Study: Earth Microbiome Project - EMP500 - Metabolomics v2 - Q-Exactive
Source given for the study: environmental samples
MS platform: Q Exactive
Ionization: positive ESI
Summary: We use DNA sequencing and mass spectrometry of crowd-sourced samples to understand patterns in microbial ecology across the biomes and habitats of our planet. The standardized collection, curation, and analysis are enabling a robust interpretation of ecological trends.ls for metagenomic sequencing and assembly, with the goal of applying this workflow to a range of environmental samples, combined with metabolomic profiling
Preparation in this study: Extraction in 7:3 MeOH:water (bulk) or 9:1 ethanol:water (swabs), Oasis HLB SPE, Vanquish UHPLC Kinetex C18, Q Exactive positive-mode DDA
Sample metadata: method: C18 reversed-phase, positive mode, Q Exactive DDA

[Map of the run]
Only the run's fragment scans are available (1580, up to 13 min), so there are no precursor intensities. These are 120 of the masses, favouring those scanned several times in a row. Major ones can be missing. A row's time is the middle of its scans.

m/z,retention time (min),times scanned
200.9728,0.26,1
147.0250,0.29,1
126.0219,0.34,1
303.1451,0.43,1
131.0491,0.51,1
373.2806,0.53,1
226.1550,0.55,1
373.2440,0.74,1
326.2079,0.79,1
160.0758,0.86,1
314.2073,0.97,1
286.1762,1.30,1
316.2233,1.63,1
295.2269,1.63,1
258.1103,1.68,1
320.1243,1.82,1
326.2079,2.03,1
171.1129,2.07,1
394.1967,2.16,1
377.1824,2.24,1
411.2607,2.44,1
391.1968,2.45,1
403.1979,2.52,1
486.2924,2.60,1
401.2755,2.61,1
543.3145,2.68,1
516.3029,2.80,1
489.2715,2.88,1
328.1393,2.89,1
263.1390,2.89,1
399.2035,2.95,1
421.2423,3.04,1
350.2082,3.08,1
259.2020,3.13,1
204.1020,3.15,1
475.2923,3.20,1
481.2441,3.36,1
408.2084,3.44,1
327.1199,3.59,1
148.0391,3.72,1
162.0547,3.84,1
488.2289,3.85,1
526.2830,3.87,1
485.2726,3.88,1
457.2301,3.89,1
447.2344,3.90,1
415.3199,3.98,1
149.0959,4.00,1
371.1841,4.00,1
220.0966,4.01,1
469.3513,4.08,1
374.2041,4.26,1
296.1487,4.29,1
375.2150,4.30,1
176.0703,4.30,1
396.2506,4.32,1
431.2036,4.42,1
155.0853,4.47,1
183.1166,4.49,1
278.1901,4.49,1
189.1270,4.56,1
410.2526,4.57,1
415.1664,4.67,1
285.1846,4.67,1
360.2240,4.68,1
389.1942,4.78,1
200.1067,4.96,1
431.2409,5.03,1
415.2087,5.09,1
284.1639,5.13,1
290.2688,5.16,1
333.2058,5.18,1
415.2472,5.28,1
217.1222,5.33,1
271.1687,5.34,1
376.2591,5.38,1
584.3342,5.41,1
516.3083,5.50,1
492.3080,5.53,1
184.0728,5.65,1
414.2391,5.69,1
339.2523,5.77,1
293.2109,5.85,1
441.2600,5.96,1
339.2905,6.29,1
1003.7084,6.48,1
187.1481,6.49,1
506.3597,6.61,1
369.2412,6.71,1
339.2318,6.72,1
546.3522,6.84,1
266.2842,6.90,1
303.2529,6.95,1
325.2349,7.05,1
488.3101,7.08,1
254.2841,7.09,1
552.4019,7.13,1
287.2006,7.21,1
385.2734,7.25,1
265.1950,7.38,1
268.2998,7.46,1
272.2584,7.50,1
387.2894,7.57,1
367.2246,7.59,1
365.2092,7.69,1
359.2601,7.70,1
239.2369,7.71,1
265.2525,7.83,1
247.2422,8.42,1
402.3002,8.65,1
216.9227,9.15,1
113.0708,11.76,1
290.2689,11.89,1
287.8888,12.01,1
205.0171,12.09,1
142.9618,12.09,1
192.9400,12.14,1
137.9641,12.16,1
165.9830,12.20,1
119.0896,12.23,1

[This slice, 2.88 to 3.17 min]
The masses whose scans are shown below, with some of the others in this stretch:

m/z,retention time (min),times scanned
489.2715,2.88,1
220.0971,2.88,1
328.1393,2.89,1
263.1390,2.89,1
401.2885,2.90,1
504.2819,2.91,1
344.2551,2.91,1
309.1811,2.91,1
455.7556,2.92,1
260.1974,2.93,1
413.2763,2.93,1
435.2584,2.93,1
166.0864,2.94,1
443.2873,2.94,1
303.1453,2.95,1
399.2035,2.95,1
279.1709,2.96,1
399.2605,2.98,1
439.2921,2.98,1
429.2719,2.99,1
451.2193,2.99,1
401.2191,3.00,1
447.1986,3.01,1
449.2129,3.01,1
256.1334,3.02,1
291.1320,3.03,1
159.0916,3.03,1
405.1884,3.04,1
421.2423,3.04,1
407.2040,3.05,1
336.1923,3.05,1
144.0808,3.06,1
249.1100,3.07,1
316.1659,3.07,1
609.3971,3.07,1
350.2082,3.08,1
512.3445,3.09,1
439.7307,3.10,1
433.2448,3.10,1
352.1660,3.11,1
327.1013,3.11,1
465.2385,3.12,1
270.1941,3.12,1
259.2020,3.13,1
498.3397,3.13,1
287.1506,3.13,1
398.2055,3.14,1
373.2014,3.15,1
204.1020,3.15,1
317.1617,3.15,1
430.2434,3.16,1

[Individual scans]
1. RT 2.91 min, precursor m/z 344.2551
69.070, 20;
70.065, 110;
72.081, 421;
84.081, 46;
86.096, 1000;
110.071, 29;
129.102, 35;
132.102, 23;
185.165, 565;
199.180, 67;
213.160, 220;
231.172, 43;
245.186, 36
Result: Ion C17H34N3O4+, likely [M+H]+ of C17H33N3O4; structure open. Likely class: Polypeptides.
Peaks: 213.160 C11H21N2O2+ | 199.180 C11H23N2O+ | 185.165 C10H21N2O+ | 86.096 C5H12N+ | 84.081 C5H10N+ | 72.081 C4H10N+ | 70.065 C4H8N+
Chance of each structure for C17H33N3O4 [M+H]+: Val-Ile-Ile, CCC(C)C(NC(=O)C(NC(=O)C(N)C(C)C)C(C)CC)C(=O)O, p=6% | Val-Ile-Leu, CCC(C)C(NC(=O)C(N)C(C)C)C(=O)NC(CC(C)C)C(=O)O, p=4% | Val-Leu-Ile, CCC(C)C(NC(=O)C(CC(C)C)NC(=O)C(N)C(C)C)C(=O)O, p=3% | not listed, p=87%

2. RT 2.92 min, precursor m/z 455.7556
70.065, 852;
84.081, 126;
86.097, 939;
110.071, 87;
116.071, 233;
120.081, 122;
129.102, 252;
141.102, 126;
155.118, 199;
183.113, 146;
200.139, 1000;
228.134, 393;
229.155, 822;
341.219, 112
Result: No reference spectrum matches. No formula scored well. By mass alone: 155.118 C8H15N2O+, 141.102 C7H13N2O+, 129.102 C6H13N2O+, 120.081 C8H10N+, 116.071 C5H10NO2+, 110.071 C5H8N3+, 86.097 C5H12N+, 84.081 C5H10N+, 70.065 C4H8N+.

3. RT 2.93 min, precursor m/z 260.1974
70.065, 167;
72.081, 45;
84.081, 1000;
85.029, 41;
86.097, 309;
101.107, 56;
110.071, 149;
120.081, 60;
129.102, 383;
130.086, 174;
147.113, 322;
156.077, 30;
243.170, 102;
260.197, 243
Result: Level 2: H-Lys-Leu-OH | C12H25N3O3 | [M+H]+ | CC(C)CC(NC(=O)C(N)CCCCN)C(=O)O Could also be isoleucyl-lysine (CCC(C)C(N)C(=O)NC(CCCCN)C(=O)O).
Peaks: 260.197 precursor | 243.170 C12H23N2O3+ (NH3 lost) | 147.113 C6H15N2O2+ | 130.086 C6H12NO2+ | 129.102 C6H13N2O+ | 120.081 C8H10N+ | 101.107 C5H13N2+ | 86.097 C5H12N+ | 84.081 C5H10N+

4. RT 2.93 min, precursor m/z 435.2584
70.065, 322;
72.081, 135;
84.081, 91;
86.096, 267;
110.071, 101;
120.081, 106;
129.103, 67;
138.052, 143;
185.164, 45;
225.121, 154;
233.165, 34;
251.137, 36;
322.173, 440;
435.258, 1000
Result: Ion formula probably C22H35N4O5+. A better scan would help confirm this.
Peaks: 435.258 precursor | 233.165 C14H21N2O+ | 185.164 C10H21N2O+ | 129.103 C6H13N2O+ | 120.081 C8H10N+ | 110.071 C5H8N3+ | 86.096 C5H12N+ | 84.081 C5H10N+ | 72.081 C4H10N+ | 70.065 C4H8N+

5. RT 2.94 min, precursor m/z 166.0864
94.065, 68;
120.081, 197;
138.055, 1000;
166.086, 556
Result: Tentatively benzocaine, CCOC(=O)c1ccc(N)cc1 (C9H11NO2, [M+H]+).
Peaks: 166.086 precursor | 138.055 C7H8NO2+ (C2H4 lost) | 120.081 C8H10N+ (CH2O2 lost) | 94.065 C6H8N+ (C3H4O2 lost)
Chance of each structure for C9H11NO2 [M+H]+: benzocaine, CCOC(=O)c1ccc(N)cc1, p=52% | Ethyl 3-aminobenzoate, CCOC(=O)c1cccc(N)c1, p=10% | not listed, p=38%

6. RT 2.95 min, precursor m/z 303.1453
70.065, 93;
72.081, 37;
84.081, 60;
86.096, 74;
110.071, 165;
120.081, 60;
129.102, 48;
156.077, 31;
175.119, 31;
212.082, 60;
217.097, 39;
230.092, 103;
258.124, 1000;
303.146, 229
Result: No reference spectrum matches. Candidate ion formulas, none certain: C15H19N4O3+ 0.77. If right, neutral C15H18N4O3, [M+H]+. Under C15H19N4O3+: peaks explained: 258.124 C14H16N3O2+, 230.092 C12H12N3O2+, 212.082 C12H10N3O+, 129.102 C6H13N2O+, 120.081 C8H10N+, 110.071 C5H8N3+, 86.096 C5H12N+, 84.081 C5H10N+, 70.065 C4H8N+. Losses from the precursor: CH3NO to 258.124.

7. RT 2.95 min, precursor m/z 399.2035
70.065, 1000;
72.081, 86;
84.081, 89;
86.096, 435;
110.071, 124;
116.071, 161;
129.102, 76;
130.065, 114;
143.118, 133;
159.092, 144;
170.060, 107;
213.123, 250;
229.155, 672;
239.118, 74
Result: [M+H]+ of C21H26N4O4; a weak lead is NC(Cc1c[nH]c2ccccc12)C(=O)N1CCCC1C(=O)N1CCCC1C(=O)O or something close to it. A better scan would help confirm this.
Peaks: 239.118 C15H15N2O+ | 229.155 C11H21N2O3+ | 213.123 C10H17N2O3+ | 170.060 C11H8NO+ | 159.092 C10H11N2+ | 143.118 C7H15N2O+ | 130.065 C9H8N+ | 129.102 C6H13N2O+ | 116.071 C5H10NO2+ | 110.071 C5H8N3+ | 86.096 C5H12N+ | 84.081 C5H10N+ | 72.081 C4H10N+ | 70.065 C4H8N+

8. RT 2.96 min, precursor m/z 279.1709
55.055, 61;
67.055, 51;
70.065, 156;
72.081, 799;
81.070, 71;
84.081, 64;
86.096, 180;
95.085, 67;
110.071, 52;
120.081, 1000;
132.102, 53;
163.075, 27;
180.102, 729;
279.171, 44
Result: [M+H]+ of C15H22N2O3; a weak lead is COC(=O)C(Cc1ccccc1)NC(=O)C(N)C(C)C or something close to it. Likely class: Carboxylic acids and derivatives.
Peaks: 279.171 precursor | 180.102 C10H14NO2+ (C5H9NO lost) | 132.102 C6H14NO2+ | 120.081 C8H10N+ | 95.085 C7H11+ | 86.096 C5H12N+ | 84.081 C5H10N+ | 81.070 C6H9+ | 72.081 C4H10N+ | 70.065 C4H8N+ | 67.055 C5H7+ | 55.055 C4H7+

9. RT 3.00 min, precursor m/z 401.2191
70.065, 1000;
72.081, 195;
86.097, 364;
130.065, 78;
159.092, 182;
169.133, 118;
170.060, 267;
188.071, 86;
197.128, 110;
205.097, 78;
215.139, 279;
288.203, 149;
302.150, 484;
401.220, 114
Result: [M+H]+ of C21H28N4O4; a weak lead is CC(C)C(N)C(=O)N1CCCC1C(=O)NC(Cc1c[nH]c2ccccc12)C(=O)O or something close to it. Likely class: Carboxylic acids and derivatives.
Peaks: 401.220 precursor | 302.150 C16H20N3O3+ (C5H9NO lost) | 215.139 C10H19N2O3+ | 205.097 C11H13N2O2+ | 197.128 C10H17N2O2+ | 188.071 C11H10NO2+ | 170.060 C11H8NO+ | 169.133 C9H17N2O+ | 159.092 C10H11N2+ | 130.065 C9H8N+ | 86.097 C5H12N+ | 72.081 C4H10N+ | 70.065 C4H8N+

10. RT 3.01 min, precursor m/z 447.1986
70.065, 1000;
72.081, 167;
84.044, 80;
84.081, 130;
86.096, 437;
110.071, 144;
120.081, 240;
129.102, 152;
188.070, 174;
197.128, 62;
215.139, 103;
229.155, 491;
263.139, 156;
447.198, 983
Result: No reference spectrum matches. Candidate ion formulas, none certain: C20H27N6O6+ 0.72; C19H31N2O10+ 0.16. If right, neutral C20H26N6O6, [M+H]+. Under C20H27N6O6+: peaks explained: 263.139 C14H19N2O3+, 229.155 C11H21N2O3+, 215.139 C10H19N2O3+, 197.128 C10H17N2O2+, 188.070 C11H10NO2+, 129.102 C6H13N2O+, 120.081 C8H10N+, 110.071 C5H8N3+, 86.096 C5H12N+, 84.081 C5H10N+, 84.044 C4H6NO+, 72.081 C4H10N+, 70.065 C4H8N+.

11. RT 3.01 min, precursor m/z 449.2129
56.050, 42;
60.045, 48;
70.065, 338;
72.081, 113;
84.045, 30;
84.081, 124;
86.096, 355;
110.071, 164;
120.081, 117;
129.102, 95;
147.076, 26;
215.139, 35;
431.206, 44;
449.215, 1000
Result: Ion formula probably C19H33N2O10+. Another ion of the same compound would help confirm this.
Peaks: 449.215 precursor | 215.139 C10H19N2O3+ | 147.076 C5H11N2O3+ | 129.102 C6H13N2O+ | 120.081 C8H10N+ | 86.096 C5H12N+ | 84.081 C5H10N+ | 84.045 C4H6NO+ | 72.081 C4H10N+ | 70.065 C4H8N+ | 60.045 C2H6NO+ | 56.050 C3H6N+

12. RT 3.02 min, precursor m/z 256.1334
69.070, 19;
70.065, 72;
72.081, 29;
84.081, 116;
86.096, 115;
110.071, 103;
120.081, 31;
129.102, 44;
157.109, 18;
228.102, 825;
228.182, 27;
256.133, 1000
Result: Ion C16H18NO2+, likely [M+H]+ of C16H17NO2; structure open.
Peaks: 256.133 precursor | 228.102 C14H14NO2+ (C2H4 lost) | 86.096 C5H12N+ | 84.081 C5H10N+ | 70.065 C4H8N+

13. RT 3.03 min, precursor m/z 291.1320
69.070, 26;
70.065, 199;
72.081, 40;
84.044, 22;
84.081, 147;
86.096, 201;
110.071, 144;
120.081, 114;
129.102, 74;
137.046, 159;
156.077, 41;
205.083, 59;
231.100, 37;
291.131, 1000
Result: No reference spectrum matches. No formula scored well. By mass alone: 156.077 C6H10N3O2+, 129.102 C6H13N2O+, 120.081 C8H10N+, 110.071 C5H8N3+, 86.096 C5H12N+, 84.081 C5H10N+, 84.044 C4H6NO+, 72.081 C4H10N+, 70.065 C4H8N+, 69.070 C5H9+.

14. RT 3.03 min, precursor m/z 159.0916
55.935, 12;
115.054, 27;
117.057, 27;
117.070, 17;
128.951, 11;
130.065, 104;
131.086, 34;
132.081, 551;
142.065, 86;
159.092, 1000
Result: Ion formula C10H11N2+; adduct and structure open.
Peaks: 159.092 precursor | 142.065 C10H8N+ (NH3 lost) | 132.081 C9H10N+ (HCN lost) | 130.065 C9H8N+ (CH3N lost) | 115.054 C9H7+ (CH4N2 lost)

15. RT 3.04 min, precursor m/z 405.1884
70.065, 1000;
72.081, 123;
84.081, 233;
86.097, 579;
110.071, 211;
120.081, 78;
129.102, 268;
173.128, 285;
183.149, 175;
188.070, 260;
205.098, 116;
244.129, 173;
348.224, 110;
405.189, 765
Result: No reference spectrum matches. Candidate ion formulas, none certain: C18H25N6O5+ 0.22. By mass alone: 173.128 C8H17N2O2+, 129.102 C6H13N2O+, 120.081 C8H10N+, 110.071 C5H8N3+, 86.097 C5H12N+, 84.081 C5H10N+, 72.081 C4H10N+, 70.065 C4H8N+.

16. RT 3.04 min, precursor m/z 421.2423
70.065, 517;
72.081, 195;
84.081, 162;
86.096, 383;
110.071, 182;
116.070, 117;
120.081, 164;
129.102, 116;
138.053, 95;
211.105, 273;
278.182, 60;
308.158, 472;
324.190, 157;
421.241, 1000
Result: Ion C19H34N4NaO5+, likely [M+Na]+ of C19H34N4O5; structure open.
Peaks: 421.241 precursor | 324.190 C14H27N3NaO4+ (C5H7NO lost) | 308.158 C13H23N3NaO4+ | 211.105 C8H16N2NaO3+ | 138.053 C5H9NNaO2+ | 129.102 C6H13N2O+ | 120.081 C8H10N+ | 116.070 C5H10NO2+ | 110.071 C5H8N3+ | 86.096 C5H12N+ | 84.081 C5H10N+ | 72.081 C4H10N+ | 70.065 C4H8N+
Chance of each structure for C19H34N4O5 [M+Na]+: Ile-Gly-Leu-Pro, CCC(C)C(N)C(=O)NCC(=O)NC(CC(C)C)C(=O)N1CCCC1C(=O)O, p=7% | CCC(C)C(N)C(=O)NCC(=O)NC(C(=O)N1CCCC1C(=O)O)C(C)CC (in silico), p=6% | CCC(C)C(NC(=O)CNC(=O)C(N)CC(C)C)C(=O)N1CCCC1C(=O)O (in silico), p=3% | not listed, p=84%

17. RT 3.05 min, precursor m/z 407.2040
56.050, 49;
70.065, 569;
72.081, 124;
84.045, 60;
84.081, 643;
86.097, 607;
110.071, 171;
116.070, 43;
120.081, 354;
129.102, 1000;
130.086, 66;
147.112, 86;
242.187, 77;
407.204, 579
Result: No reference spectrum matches. Candidate ion formulas, none certain: C18H27N6O5+ 0.52. If right, neutral C18H26N6O5, [M+H]+. Under C18H27N6O5+: assigned product ions: 242.187 C12H24N3O2+, 147.112 C6H15N2O2+, 130.086 C6H12NO2+, 129.102 C6H13N2O+, 120.081 C8H10N+, 116.070 C5H10NO2+, 110.071 C5H8N3+, 86.097 C5H12N+, 84.081 C5H10N+, 84.045 C4H6NO+, 72.081 C4H10N+, 70.065 C4H8N+, 56.050 C3H6N+.

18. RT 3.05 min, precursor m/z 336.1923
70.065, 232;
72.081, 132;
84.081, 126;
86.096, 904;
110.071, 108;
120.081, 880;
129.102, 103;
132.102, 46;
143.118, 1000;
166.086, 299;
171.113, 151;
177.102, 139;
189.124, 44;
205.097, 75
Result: [M+H]+ of C17H25N3O4; a weak lead is Gly-Leu-Phe, CC(C)CC(NC(=O)CN)C(=O)NC(Cc1ccccc1)C(=O)O or something close to it.
Peaks: 205.097 C11H13N2O2+ | 189.124 C8H17N2O3+ | 177.102 C10H13N2O+ | 171.113 C8H15N2O2+ | 166.086 C9H12NO2+ | 143.118 C7H15N2O+ | 132.102 C6H14NO2+ | 129.102 C6H13N2O+ | 120.081 C8H10N+ | 110.071 C5H8N3+ | 86.096 C5H12N+ | 84.081 C5H10N+ | 72.081 C4H10N+ | 70.065 C4H8N+
Chance of each structure for C17H25N3O4 [M+H]+: Gly-Leu-Phe, CC(C)CC(NC(=O)CN)C(=O)NC(Cc1ccccc1)C(=O)O, p=21% | Gly-Phe-Leu, CC(C)CC(NC(=O)C(Cc1ccccc1)NC(=O)CN)C(=O)O, p=5% | Gly-Phe-Ile, CCC(C)C(NC(=O)C(Cc1ccccc1)NC(=O)CN)C(=O)O, p=5% | Gly-Ile-Phe, CCC(C)C(NC(=O)CN)C(=O)NC(Cc1ccccc1)C(=O)O, p=5% | not listed, p=64%

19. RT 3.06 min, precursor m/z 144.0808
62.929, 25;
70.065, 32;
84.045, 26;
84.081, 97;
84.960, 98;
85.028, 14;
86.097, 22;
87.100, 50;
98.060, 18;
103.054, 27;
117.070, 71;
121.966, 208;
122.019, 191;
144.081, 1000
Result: Ion formula C10H10N+; adduct and structure open. Another ion of the same compound would help confirm this.

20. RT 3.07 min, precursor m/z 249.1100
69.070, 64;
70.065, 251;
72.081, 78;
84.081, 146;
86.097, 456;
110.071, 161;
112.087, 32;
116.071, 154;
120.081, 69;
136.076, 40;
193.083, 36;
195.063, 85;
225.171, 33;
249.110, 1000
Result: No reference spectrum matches. Candidate ion formulas, none certain: C10H13N6O2+ 0.30. By mass alone: 120.081 C8H10N+, 116.071 C5H10NO2+, 112.087 C5H10N3+, 110.071 C5H8N3+, 86.097 C5H12N+, 84.081 C5H10N+, 72.081 C4H10N+, 70.065 C4H8N+, 69.070 C5H9+.

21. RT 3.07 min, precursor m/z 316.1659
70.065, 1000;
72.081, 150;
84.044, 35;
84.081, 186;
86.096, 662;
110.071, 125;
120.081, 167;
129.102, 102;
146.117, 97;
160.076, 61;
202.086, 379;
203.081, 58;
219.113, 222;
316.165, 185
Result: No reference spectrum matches. Candidate ion formulas, none certain: C17H22N3O3+ 0.89. If right, neutral C17H21N3O3, [M+H]+. Under C17H22N3O3+: fragments: 219.113 C12H15N2O2+, 203.081 C11H11N2O2+, 202.086 C12H12NO2+, 160.076 C10H10NO+, 146.117 C7H16NO2+, 129.102 C6H13N2O+, 120.081 C8H10N+, 110.071 C5H8N3+, 86.096 C5H12N+, 84.081 C5H10N+, 72.081 C4H10N+, 70.065 C4H8N+.

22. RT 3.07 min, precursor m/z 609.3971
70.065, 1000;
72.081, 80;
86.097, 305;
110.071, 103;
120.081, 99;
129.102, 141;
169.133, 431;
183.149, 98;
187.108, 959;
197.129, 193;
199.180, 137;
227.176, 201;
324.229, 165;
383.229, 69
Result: [M+H]+ of C30H52N6O7; a weak lead is CCC(C)C(N)C(=O)NC(CC(C)C)C(=O)N1CCCC1C(=O)NC(C(=O)N1CCCC1C(=O)NC(C)C(=O)O)C(C)C or something close to it. Likely class: Polypeptides.
Peaks: 383.229 C18H31N4O5+ | 324.229 C17H30N3O3+ | 227.176 C12H23N2O2+ | 199.180 C11H23N2O+ | 197.129 C10H17N2O2+ | 187.108 C8H15N2O3+ | 183.149 C10H19N2O+ | 169.133 C9H17N2O+ | 129.102 C6H13N2O+ | 120.081 C8H10N+ | 110.071 C5H8N3+ | 86.097 C5H12N+ | 72.081 C4H10N+ | 70.065 C4H8N+
Chance of each structure for C30H52N6O7 [M+H]+: CCC(C)C(N)C(=O)NC(CC(C)C)C(=O)N1CCCC1C(=O)NC(C(=O)N1CCCC1C(=O)NC(C)C(=O)O)C(C)C, p=17% | CC(C)CC(N)C(=O)NC(CC(C)C)C(=O)N1CCCC1C(=O)NC(C(=O)N1CCCC1C(=O)NC(C)C(=O)O)C(C)C (in silico), p=3% | not listed, p=80%

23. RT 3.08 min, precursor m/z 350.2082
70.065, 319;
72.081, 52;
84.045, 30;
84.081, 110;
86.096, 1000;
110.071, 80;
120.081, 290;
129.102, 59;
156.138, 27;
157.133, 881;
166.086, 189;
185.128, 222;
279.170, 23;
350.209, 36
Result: Ion C18H28N3O4+, likely [M+H]+ of C18H27N3O4; structure open. Likely class: Polypeptides.
Peaks: 350.209 precursor | 185.128 C9H17N2O2+ | 166.086 C9H12NO2+ | 157.133 C8H17N2O+ | 129.102 C6H13N2O+ | 120.081 C8H10N+ | 110.071 C5H8N3+ | 86.096 C5H12N+ | 84.081 C5H10N+ | 72.081 C4H10N+ | 70.065 C4H8N+
Chance of each structure for C18H27N3O4 [M+H]+: Ala-Ile-Phe, CCC(C)C(NC(=O)C(C)N)C(=O)NC(Cc1ccccc1)C(=O)O, p=8% | Leu-Ala-Phe, CC(C)CC(N)C(=O)NC(C)C(=O)NC(Cc1ccccc1)C(=O)O, p=5% | not listed, p=87%

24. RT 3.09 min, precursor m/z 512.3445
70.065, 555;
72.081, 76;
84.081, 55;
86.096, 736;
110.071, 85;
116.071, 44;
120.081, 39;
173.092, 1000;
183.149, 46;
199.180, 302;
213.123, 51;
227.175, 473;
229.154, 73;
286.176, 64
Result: Ion C25H46N5O6+, likely [M+H]+ of C25H45N5O6; structure open.
Peaks: 286.176 C13H24N3O4+ | 229.154 C11H21N2O3+ | 227.175 C12H23N2O2+ | 213.123 C10H17N2O3+ | 199.180 C11H23N2O+ | 183.149 C10H19N2O+ | 173.092 C7H13N2O3+ | 116.071 C5H10NO2+ | 110.071 C5H8N3+ | 86.096 C5H12N+ | 84.081 C5H10N+ | 72.081 C4H10N+ | 70.065 C4H8N+

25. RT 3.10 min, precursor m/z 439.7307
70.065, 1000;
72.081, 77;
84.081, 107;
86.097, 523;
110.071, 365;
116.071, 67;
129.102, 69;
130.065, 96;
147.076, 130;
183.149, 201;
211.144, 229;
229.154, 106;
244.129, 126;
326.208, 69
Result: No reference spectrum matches. No formula scored well. By mass alone: 147.076 C5H11N2O3+, 130.065 C9H8N+, 129.102 C6H13N2O+, 116.071 C5H10NO2+, 110.071 C5H8N3+, 86.097 C5H12N+, 84.081 C5H10N+, 72.081 C4H10N+, 70.065 C4H8N+.

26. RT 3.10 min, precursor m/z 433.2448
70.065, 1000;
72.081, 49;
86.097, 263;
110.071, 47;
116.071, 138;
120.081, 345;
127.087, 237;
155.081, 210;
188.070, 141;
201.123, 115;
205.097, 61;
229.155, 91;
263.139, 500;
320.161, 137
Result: Ion C22H33N4O5+, likely [M+H]+ of C22H32N4O5; structure open. Likely class: Polypeptides.
Peaks: 320.161 C16H22N3O4+ | 263.139 C14H19N2O3+ | 229.155 C11H21N2O3+ | 205.097 C11H13N2O2+ | 201.123 C9H17N2O3+ | 188.070 C11H10NO2+ | 155.081 C7H11N2O2+ | 127.087 C6H11N2O+ | 120.081 C8H10N+ | 116.071 C5H10NO2+ | 110.071 C5H8N3+ | 86.097 C5H12N+ | 72.081 C4H10N+ | 70.065 C4H8N+
Chance of each structure for C22H32N4O5 [M+H]+: CCC(C)C(NC(=O)CN)C(=O)N1CCCC1C(=O)NC(Cc1ccccc1)C(=O)O (in silico), p=8% | CCC(C)C(N)C(=O)NCC(=O)N1CCCC1C(=O)NC(Cc1ccccc1)C(=O)O (in silico), p=3% | not listed, p=89%

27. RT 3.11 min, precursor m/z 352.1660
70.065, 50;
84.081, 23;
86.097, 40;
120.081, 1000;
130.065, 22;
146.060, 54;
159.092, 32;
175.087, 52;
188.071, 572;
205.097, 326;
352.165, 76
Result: H-phe-trp-oh, C20H21N3O3, [M+H]+, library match (level 2). SMILES NC(Cc1ccccc1)C(=O)NC(Cc1c[nH]c2ccccc12)C(=O)O. Belongs to Organic acids and derivatives > Carboxylic acids and derivatives.
Peaks: 352.165 precursor | 205.097 C11H13N2O2+ from *NC(Cc1c[nH]c2ccccc12)C(=O)O | 188.071 C11H10NO2+ from *C(Cc1c[nH]c2ccccc12)C(=O)O | 175.087 C10H11N2O+ | 159.092 C10H11N2+ tryptophan immonium | 146.060 C9H8NO+ | 130.065 C9H8N+ indolylmethyl (quinolinium) | 120.081 C8H10N+ phenylalanine immonium

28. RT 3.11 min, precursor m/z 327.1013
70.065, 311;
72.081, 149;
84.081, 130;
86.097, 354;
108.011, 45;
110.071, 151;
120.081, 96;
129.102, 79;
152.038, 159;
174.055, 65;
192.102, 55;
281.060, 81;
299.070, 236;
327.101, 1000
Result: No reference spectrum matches. Candidate ion formulas, none certain: C14H19N2O5S+ 0.23. Losses from the precursor: C2H4 to 299.070, C2H6O to 281.060. By mass alone: 129.102 C6H13N2O+, 120.081 C8H10N+, 110.071 C5H8N3+, 86.097 C5H12N+, 84.081 C5H10N+, 72.081 C4H10N+, 70.065 C4H8N+.

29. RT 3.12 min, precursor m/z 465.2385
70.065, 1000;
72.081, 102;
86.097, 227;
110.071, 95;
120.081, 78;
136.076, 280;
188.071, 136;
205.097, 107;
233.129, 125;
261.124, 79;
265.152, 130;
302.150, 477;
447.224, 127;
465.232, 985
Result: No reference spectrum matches. No formula scored well. By mass alone: 136.076 C8H10NO+, 120.081 C8H10N+, 110.071 C5H8N3+, 86.097 C5H12N+, 72.081 C4H10N+, 70.065 C4H8N+.

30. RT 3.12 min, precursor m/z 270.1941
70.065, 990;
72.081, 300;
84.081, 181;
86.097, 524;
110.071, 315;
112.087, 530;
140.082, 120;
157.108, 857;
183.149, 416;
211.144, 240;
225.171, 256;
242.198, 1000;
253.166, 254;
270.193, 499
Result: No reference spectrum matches. No formula scored well. By mass alone: 157.108 C6H13N4O+, 140.082 C6H10N3O+, 112.087 C5H10N3+, 110.071 C5H8N3+, 86.097 C5H12N+, 84.081 C5H10N+, 72.081 C4H10N+, 70.065 C4H8N+.

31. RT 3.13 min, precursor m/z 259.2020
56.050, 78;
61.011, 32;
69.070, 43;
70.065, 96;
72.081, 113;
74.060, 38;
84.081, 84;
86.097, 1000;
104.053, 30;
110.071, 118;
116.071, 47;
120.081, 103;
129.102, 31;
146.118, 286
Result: Ion C13H27N2O3+, likely [M+H]+ of C13H26N2O3; structure open. Likely class: Carboxylic acids and derivatives.
Peaks: 146.118 C7H16NO2+ | 120.081 C8H10N+ | 116.071 C5H10NO2+ | 86.097 C5H12N+ | 84.081 C5H10N+ | 72.081 C4H10N+ | 70.065 C4H8N+ | 69.070 C5H9+ | 56.050 C3H6N+

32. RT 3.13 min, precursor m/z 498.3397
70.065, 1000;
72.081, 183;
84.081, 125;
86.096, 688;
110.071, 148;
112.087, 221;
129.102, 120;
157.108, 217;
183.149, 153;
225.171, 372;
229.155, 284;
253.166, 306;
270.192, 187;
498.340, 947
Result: Ion C23H44N7O5+, likely [M+H]+ of C23H43N7O5; structure open.
Peaks: 498.340 precursor | 270.192 C12H24N5O2+ | 253.166 C12H21N4O2+ | 229.155 C11H21N2O3+ | 225.171 C11H21N4O+ | 183.149 C10H19N2O+ | 157.108 C6H13N4O+ | 129.102 C6H13N2O+ | 112.087 C5H10N3+ | 110.071 C5H8N3+ | 86.096 C5H12N+ | 84.081 C5H10N+ | 72.081 C4H10N+ | 70.065 C4H8N+
Chance of each structure for C23H43N7O5 [M+H]+: CCC(C)C(NC(=O)C(N)CCCNC(=N)N)C(=O)NC(C(=O)N1CCCC1C(=O)O)C(C)CC (in silico), p=4% | CCC(C)C(NC(=O)C(N)CCCNC(=N)N)C(=O)NC(CC(C)C)C(=O)N1CCCC1C(=O)O (in silico), p=3% | CCC(C)C(NC(=O)C(CC(C)C)NC(=O)C(N)CCCNC(=N)N)C(=O)N1CCCC1C(=O)O (in silico), p=3% | not listed, p=90%

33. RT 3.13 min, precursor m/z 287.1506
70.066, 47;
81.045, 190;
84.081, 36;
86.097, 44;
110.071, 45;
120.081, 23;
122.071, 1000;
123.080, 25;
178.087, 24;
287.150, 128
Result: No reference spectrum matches. Candidate ion formulas, none certain: C15H19N4O2+ 0.87. If right, neutral C15H18N4O2, [M+H]+. Under C15H19N4O2+: assigned product ions: 122.071 C6H8N3+, 110.071 C5H8N3+, 86.097 C5H12N+, 81.045 C4H5N2+, 70.066 C4H8N+.

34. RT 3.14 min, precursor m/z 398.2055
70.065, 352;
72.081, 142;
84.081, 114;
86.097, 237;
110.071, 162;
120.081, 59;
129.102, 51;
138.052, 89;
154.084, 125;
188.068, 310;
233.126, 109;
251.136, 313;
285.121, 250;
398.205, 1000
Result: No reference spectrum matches. No formula scored well. By mass alone: 129.102 C6H13N2O+, 120.081 C8H10N+, 110.071 C5H8N3+, 86.097 C5H12N+, 84.081 C5H10N+, 72.081 C4H10N+, 70.065 C4H8N+.

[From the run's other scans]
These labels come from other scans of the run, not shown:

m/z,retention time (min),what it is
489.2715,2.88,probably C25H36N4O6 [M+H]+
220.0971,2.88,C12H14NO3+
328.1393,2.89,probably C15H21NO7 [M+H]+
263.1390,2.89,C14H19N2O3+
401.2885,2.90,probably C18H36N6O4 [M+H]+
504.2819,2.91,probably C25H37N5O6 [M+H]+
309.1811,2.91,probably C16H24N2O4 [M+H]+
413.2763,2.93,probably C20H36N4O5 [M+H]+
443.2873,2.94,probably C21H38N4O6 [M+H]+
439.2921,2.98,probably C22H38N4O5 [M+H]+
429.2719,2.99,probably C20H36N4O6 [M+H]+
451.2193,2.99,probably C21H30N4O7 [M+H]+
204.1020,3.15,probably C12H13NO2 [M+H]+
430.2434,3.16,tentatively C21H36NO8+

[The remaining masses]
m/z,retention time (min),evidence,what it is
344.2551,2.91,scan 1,probably C17H33N3O4 [M+H]+
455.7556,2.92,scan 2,unknown
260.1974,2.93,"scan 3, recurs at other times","putatively H-Lys-Leu-OH or an isomer, C12H25N3O3 [M+H]+ (perhaps background, or a peak's tail)"
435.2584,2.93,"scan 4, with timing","tentatively C22H35N4O5+, though it may just be [M+Na]+ of the molecule that gives 413.2763 (C20H36N4O5)"
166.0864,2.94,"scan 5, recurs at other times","tentatively benzocaine, C9H11NO2 [M+H]+ (perhaps background, or a peak's tail)"
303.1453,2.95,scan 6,unknown
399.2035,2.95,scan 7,"tentatively NC(Cc1c[nH]c2ccccc12)C(=O)N1CCCC1C(=O)N1CCCC1C(=O)O or an isomer, C21H26N4O4 [M+H]+"
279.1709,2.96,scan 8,"tentatively COC(=O)C(Cc1ccccc1)NC(=O)C(N)C(C)C or an isomer, C15H22N2O3 [M+H]+"
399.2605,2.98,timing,probably [M+H]+ of the molecule that gives 421.2423 (C19H34N4O5)
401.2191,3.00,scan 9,"tentatively CC(C)C(N)C(=O)N1CCCC1C(=O)NC(Cc1c[nH]c2ccccc12)C(=O)O or an isomer, C21H28N4O4 [M+H]+"
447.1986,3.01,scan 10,unknown
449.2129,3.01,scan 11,tentatively C19H33N2O10+
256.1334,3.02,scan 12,probably C16H17NO2 [M+H]+
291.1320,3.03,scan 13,unknown
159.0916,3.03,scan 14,C10H11N2+
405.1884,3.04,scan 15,unknown
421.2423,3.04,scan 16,probably C19H34N4O5 [M+Na]+
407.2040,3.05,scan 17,unknown
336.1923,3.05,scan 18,"tentatively Gly-Leu-Phe or an isomer, C17H25N3O4 [M+H]+"
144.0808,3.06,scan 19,probably C10H10N+
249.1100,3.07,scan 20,unknown
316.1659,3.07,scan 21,unknown
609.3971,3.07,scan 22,"tentatively CCC(C)C(N)C(=O)NC(CC(C)C)C(=O)N1CCCC1C(=O)NC(C(=O)N1CCCC1C(=O)NC(C)C(=O)O)C(C)C or an isomer, C30H52N6O7 [M+H]+"
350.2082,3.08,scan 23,probably C18H27N3O4 [M+H]+
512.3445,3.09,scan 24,probably C25H45N5O6 [M+H]+
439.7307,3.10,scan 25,unknown
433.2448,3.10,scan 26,probably C22H32N4O5 [M+H]+
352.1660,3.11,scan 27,"putatively H-phe-trp-oh, C20H21N3O3 [M+H]+"
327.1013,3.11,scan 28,unknown
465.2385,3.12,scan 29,unknown
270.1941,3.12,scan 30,unknown
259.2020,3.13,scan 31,probably C13H26N2O3 [M+H]+
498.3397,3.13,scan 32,probably C23H43N7O5 [M+H]+
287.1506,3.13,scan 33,unknown
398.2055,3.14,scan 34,unknown
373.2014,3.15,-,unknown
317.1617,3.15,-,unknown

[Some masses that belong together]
- At 3.04 min, 2 masses probably come from one molecule, C19H34N4O5: 421.2423 [M+Na]+ and 399.2605 [M+H]+.